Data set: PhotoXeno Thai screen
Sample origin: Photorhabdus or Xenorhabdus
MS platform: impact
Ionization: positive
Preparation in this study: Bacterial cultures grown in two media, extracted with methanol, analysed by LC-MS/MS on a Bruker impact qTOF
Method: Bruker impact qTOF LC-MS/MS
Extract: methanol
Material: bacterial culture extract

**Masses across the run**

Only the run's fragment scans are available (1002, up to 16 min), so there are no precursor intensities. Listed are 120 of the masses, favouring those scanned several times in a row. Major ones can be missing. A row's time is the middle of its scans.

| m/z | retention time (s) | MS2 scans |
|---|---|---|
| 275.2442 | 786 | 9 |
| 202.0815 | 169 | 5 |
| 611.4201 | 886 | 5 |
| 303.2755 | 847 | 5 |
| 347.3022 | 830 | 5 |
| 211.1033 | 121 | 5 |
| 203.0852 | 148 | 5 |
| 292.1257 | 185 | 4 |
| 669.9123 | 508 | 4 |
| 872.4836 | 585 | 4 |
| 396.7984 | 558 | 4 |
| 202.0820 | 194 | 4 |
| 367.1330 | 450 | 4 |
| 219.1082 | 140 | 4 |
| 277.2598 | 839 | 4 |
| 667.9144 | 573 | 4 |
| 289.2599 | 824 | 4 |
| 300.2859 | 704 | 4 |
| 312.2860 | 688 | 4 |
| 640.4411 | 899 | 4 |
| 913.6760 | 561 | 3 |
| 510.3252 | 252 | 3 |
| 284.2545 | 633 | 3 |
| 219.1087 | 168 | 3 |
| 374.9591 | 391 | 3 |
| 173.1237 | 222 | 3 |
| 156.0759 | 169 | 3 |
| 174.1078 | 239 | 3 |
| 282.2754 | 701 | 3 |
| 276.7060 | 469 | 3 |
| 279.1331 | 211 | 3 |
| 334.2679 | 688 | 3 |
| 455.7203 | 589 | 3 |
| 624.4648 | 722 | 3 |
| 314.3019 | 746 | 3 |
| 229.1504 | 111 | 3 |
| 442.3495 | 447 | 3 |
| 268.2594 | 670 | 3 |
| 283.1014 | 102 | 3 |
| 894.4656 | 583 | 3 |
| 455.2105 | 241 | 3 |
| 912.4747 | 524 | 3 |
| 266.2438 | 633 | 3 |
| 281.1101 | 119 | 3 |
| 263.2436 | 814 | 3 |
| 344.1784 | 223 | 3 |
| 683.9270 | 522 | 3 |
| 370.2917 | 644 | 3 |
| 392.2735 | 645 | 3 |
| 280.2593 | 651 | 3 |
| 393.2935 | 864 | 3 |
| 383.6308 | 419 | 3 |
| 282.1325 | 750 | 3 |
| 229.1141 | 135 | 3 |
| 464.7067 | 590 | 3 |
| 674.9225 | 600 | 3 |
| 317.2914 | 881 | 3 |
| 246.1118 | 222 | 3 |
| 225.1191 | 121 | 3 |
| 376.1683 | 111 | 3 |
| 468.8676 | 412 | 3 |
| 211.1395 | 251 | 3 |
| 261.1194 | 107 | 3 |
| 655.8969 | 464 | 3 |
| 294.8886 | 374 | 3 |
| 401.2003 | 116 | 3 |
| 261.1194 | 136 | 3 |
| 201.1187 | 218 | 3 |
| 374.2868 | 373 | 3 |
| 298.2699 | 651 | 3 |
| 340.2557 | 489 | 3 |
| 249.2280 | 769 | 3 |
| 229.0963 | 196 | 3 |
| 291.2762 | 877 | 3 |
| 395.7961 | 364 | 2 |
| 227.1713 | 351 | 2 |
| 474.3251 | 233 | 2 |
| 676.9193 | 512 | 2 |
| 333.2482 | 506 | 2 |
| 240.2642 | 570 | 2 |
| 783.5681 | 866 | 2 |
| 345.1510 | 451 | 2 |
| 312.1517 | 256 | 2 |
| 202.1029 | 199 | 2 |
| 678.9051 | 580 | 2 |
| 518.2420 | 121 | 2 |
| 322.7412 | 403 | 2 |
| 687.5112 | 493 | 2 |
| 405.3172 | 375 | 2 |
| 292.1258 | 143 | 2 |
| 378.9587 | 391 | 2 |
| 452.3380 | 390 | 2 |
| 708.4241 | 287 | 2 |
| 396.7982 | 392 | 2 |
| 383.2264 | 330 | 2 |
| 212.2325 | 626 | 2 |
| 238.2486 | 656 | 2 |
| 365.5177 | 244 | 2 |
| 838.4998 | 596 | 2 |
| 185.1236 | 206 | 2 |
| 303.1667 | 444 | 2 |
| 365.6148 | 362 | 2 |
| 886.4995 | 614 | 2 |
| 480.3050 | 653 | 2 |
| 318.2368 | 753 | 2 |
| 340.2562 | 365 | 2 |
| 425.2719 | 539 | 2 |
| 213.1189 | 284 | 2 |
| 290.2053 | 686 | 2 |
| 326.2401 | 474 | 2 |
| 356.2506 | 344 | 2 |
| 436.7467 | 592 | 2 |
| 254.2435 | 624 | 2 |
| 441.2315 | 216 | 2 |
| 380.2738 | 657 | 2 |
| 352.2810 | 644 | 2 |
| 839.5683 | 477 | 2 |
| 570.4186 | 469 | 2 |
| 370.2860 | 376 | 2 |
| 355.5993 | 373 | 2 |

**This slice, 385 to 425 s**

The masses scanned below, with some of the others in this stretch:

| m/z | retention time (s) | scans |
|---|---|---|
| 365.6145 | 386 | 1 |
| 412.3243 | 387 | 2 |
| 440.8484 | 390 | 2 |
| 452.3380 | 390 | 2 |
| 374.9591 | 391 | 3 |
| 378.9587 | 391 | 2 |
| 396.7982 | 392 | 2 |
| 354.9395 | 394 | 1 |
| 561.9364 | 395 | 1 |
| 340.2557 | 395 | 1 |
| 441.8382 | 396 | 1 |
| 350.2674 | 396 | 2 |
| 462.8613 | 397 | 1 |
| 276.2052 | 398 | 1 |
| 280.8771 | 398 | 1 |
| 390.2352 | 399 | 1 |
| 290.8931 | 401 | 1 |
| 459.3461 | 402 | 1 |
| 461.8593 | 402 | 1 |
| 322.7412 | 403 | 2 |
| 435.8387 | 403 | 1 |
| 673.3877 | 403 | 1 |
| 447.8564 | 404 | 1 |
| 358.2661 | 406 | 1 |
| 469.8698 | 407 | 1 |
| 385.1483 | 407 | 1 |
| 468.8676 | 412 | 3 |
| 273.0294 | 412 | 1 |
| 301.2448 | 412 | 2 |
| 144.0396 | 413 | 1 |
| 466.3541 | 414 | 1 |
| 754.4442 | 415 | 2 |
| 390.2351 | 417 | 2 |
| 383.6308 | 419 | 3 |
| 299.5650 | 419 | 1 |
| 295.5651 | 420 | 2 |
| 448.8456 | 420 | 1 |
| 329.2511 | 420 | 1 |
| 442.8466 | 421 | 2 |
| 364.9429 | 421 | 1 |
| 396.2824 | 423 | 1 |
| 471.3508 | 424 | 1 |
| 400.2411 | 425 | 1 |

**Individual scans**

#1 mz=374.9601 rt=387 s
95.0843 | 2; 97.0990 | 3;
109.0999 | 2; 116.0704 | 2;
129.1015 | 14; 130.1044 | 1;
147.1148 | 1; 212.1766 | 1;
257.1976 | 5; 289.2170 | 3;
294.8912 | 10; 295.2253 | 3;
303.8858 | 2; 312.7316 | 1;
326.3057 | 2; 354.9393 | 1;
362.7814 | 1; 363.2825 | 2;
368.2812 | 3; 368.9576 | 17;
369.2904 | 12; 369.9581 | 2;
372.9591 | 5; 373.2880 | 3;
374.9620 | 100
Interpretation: By mass alone: 116.0704 C5H10NO2+, 97.0990 C7H13+.

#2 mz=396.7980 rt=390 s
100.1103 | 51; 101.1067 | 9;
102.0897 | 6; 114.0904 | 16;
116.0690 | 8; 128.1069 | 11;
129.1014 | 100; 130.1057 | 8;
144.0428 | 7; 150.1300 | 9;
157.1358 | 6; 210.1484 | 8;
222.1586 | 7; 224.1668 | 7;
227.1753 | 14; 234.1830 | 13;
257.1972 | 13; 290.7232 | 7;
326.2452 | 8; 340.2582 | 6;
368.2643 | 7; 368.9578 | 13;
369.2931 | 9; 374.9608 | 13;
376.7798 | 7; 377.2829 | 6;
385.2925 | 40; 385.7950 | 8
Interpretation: By mass alone: 116.0690 C5H10NO2+, 101.1067 C5H13N2+, 100.1103 C6H14N+.

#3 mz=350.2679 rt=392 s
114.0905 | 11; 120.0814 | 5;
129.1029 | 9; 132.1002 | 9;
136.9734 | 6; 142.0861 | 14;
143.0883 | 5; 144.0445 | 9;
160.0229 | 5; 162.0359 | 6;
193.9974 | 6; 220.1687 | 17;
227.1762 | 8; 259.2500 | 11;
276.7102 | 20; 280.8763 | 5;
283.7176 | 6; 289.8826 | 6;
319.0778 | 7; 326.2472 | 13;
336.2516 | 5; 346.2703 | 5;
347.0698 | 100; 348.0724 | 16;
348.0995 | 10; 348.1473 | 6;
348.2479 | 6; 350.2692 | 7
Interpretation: Ion formula probably C21H36NO3+. This scan alone may not settle the call. Some main peaks are unassigned, so the spectrum may be mixed.

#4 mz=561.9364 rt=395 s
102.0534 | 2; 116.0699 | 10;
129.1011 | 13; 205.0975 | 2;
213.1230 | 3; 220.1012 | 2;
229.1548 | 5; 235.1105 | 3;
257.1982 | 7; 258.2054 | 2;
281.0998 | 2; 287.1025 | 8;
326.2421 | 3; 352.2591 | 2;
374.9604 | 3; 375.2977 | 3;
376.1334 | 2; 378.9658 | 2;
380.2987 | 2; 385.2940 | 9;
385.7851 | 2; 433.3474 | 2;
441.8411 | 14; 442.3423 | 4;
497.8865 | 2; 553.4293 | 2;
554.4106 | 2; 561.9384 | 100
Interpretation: By mass alone: 116.0699 C5H10NO2+, 102.0534 C4H8NO2+.

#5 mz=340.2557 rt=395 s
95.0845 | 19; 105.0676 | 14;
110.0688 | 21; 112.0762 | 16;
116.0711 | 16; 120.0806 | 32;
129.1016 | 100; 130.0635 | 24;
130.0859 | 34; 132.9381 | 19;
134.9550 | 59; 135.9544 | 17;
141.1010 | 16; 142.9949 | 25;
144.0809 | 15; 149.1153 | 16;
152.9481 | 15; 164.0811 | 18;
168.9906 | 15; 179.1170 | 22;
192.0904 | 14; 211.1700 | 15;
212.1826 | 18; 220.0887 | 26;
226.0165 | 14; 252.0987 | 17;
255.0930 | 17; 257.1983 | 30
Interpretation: By mass alone: 149.1153 C7H17O3+, 116.0711 C5H10NO2+.

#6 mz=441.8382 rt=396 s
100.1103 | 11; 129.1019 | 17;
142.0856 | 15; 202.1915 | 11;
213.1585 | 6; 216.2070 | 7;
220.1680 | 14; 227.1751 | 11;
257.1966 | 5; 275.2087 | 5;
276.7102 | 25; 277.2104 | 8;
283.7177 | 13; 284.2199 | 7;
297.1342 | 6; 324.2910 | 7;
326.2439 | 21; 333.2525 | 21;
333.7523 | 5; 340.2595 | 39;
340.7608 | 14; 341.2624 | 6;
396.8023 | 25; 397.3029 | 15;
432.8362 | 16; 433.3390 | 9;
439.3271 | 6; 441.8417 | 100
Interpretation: By mass alone: 100.1103 C6H14N+.

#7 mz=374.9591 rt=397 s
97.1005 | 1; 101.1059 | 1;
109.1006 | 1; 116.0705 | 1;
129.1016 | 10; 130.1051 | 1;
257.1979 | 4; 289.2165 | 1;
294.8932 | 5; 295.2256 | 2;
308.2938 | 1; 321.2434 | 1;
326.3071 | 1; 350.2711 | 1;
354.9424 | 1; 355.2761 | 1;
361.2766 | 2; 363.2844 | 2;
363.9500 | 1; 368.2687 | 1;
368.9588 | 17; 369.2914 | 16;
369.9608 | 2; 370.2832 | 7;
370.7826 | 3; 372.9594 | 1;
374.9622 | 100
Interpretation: By mass alone: 116.0705 C5H10NO2+, 97.1005 C7H13+.

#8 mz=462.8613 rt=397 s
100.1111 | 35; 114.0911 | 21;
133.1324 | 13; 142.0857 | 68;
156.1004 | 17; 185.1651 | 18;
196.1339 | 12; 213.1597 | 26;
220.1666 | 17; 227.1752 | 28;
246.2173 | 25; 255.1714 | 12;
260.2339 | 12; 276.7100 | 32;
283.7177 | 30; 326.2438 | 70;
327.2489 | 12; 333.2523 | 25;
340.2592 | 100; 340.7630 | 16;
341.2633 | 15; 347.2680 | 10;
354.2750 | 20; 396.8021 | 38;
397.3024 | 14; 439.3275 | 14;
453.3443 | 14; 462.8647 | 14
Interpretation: By mass alone: 133.1324 C6H17N2O+, 100.1111 C6H14N+.

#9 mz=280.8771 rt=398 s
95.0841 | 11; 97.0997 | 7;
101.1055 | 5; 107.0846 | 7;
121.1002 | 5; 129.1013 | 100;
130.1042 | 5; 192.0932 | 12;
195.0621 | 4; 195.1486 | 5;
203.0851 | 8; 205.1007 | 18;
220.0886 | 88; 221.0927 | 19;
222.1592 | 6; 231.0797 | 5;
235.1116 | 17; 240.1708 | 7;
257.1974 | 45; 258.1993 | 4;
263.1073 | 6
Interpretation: No annotation.

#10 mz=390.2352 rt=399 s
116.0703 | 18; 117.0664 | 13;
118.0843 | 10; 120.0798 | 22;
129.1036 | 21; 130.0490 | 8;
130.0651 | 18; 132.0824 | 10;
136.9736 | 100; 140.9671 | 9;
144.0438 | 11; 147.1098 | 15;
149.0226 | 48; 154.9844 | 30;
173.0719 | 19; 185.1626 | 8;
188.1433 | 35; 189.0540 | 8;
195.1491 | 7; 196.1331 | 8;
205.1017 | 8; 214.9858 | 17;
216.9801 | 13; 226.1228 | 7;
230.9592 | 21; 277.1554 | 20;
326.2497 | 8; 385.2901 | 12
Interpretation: Ion formula probably C21H32N3O4+. This scan alone may not settle the call.

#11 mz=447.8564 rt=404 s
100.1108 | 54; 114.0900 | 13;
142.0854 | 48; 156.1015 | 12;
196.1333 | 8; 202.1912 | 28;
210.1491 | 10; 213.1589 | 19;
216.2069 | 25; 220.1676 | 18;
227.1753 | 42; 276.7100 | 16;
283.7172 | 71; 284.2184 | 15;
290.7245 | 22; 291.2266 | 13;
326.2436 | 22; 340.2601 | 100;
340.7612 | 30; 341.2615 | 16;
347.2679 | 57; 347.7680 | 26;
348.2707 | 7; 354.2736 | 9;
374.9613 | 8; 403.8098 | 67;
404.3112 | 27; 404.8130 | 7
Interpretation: By mass alone: 100.1108 C6H14N+.

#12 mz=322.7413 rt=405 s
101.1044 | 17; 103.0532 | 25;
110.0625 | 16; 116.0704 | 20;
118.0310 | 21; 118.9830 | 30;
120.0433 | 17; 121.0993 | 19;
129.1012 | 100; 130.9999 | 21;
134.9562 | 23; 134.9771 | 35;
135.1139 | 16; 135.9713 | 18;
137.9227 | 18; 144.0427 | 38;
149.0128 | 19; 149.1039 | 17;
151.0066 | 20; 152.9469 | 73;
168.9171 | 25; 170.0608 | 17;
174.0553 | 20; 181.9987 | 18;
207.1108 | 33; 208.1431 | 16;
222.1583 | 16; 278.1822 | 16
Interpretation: By mass alone: 116.0704 C5H10NO2+.

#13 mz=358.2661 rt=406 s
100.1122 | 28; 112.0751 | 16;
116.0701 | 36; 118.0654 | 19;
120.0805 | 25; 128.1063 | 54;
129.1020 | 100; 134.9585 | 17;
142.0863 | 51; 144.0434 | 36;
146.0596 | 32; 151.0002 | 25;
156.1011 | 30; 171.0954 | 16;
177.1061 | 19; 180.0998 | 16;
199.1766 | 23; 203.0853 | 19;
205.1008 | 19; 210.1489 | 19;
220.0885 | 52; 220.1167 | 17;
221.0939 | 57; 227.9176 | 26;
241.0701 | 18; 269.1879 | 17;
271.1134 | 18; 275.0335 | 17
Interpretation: C18H36N3O4+; most likely C18H35N3O4 as [M+H]+. No structure assigned. This scan alone may not settle the call. Confidence 0.84.
Structure candidates for C18H35N3O4 [M+H]+, most likely first:
  Leu-leu-leu, CC(C)CC(N)C(=O)NC(CC(C)C)C(=O)NC(CC(C)C)C(=O)O, p=0.14
  Ile-Ile-Ile, CCC(C)C(N)C(=O)NC(C(=O)NC(C(=O)O)C(C)CC)C(C)CC, p=0.03
  other, p=0.83

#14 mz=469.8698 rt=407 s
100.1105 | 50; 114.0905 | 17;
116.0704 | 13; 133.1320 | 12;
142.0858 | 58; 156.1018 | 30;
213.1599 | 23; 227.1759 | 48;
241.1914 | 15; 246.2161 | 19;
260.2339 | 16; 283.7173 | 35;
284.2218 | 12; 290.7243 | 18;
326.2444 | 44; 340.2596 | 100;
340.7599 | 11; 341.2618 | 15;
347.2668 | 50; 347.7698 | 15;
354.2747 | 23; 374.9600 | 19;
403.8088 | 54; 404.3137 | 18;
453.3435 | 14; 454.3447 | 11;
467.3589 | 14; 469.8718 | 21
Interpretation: By mass alone: 133.1320 C6H17N2O+, 116.0704 C5H10NO2+, 100.1105 C6H14N+.

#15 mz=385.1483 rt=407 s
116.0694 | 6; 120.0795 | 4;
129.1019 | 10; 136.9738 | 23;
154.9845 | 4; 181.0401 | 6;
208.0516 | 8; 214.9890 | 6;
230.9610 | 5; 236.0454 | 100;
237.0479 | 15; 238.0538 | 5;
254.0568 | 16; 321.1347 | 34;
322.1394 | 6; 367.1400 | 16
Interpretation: Tentative formulas, best first: C19H21N4O5+, score 0.37; C17H26N2O6P+, score 0.30. Mass differences fit H2O to 367.1400, CH2O2 + H2O to 321.1347. By mass alone: 116.0694 C5H10NO2+.

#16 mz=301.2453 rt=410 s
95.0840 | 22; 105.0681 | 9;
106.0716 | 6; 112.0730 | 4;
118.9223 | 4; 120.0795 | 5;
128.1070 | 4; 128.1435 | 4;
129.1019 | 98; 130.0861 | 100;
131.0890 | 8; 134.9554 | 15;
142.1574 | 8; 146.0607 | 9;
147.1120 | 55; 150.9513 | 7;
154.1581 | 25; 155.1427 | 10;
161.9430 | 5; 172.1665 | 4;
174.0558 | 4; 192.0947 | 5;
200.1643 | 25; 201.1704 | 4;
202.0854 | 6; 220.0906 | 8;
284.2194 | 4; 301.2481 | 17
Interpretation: Tentatively Lys-C10:0, CCCCCCCCCC(=O)NC(CCCCN)C(=O)O (C16H32N2O3, [M+H]+). This scan alone may not settle the call. Confidence 0.68.
Structure candidates for C16H32N2O3 [M+H]+, most likely first:
  Lys-C10:0, CCCCCCCCCC(=O)NC(CCCCN)C(=O)O, p=0.68
  other, p=0.32

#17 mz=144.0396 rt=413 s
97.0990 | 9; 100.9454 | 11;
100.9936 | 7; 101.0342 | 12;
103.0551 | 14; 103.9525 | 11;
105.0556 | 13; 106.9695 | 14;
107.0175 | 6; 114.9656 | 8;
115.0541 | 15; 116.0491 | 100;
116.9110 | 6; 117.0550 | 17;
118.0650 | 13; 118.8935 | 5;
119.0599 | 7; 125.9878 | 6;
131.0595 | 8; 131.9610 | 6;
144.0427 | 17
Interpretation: Mass differences fit HNCO to 101.0342.

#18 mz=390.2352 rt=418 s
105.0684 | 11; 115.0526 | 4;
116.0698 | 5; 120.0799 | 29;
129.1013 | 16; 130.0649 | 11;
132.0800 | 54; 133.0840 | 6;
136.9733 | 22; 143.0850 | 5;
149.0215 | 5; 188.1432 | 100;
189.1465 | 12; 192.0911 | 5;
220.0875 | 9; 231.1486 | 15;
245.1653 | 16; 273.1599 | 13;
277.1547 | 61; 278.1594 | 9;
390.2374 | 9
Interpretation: Ion formula probably C21H32N3O4+. Confidence 0.78.

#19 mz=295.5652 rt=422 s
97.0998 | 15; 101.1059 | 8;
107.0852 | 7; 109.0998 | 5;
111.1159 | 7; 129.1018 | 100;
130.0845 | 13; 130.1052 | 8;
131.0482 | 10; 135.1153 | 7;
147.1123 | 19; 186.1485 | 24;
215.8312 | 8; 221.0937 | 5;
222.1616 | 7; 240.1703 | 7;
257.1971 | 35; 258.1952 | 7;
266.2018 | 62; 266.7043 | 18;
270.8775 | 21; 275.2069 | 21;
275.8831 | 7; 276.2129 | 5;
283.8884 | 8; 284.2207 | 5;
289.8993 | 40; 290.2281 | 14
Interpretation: Unassigned.

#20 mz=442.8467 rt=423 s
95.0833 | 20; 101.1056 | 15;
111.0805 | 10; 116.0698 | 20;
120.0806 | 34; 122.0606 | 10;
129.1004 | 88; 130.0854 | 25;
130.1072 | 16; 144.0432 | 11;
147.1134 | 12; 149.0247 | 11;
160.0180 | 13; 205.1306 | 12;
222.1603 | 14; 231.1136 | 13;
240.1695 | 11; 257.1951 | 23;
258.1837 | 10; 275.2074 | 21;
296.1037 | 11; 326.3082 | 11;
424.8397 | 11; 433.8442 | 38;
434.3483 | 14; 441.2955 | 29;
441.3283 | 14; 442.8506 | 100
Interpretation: Mass differences fit H2O to 424.8397. By mass alone: 116.0698 C5H10NO2+, 101.1056 C5H13N2+.

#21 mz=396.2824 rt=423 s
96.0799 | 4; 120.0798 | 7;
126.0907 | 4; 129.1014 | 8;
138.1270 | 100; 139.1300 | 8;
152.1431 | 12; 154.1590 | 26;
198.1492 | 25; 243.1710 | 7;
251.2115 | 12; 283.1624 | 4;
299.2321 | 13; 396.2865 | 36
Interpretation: Tentative formulas, best first: C21H38N3O4+, score 0.34. By mass alone: 154.1590 C10H20N+, 152.1431 C10H18N+.

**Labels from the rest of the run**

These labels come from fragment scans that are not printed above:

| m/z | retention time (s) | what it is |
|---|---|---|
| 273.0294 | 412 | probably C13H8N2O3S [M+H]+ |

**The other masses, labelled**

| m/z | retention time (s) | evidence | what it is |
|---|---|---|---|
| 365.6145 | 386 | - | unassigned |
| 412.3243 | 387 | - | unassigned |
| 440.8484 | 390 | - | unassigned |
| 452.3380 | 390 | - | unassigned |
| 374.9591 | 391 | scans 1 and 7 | unassigned |
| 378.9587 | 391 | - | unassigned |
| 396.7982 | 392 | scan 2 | unassigned |
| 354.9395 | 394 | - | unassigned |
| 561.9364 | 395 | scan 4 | unassigned |
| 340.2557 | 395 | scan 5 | unassigned |
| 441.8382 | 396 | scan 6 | unassigned |
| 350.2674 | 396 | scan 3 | tentatively C21H36NO3+ (the spectrum may be mixed) |
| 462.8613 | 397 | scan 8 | unassigned |
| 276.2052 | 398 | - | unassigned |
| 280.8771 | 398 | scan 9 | unassigned |
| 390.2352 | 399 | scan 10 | tentatively C21H32N3O4+ |
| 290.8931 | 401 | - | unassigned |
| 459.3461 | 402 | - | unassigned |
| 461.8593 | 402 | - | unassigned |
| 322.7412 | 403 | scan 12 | unassigned |
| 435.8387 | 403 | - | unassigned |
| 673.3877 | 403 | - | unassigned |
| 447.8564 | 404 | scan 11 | unassigned |
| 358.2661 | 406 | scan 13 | probably C18H35N3O4 [M+H]+ |
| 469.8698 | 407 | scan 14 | unassigned |
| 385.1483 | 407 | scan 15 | unassigned |
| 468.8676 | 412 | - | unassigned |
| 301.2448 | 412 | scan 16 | tentatively Lys-C10:0, C16H32N2O3 [M+H]+ |
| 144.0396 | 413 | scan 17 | unassigned |
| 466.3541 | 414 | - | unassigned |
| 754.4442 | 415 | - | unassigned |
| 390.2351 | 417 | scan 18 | tentatively C21H32N3O4+ |
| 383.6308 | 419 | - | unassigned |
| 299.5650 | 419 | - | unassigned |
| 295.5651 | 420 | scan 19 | unassigned |
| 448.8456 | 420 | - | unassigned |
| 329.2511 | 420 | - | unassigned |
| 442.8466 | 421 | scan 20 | unassigned |
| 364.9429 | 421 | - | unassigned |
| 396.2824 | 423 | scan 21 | unassigned |
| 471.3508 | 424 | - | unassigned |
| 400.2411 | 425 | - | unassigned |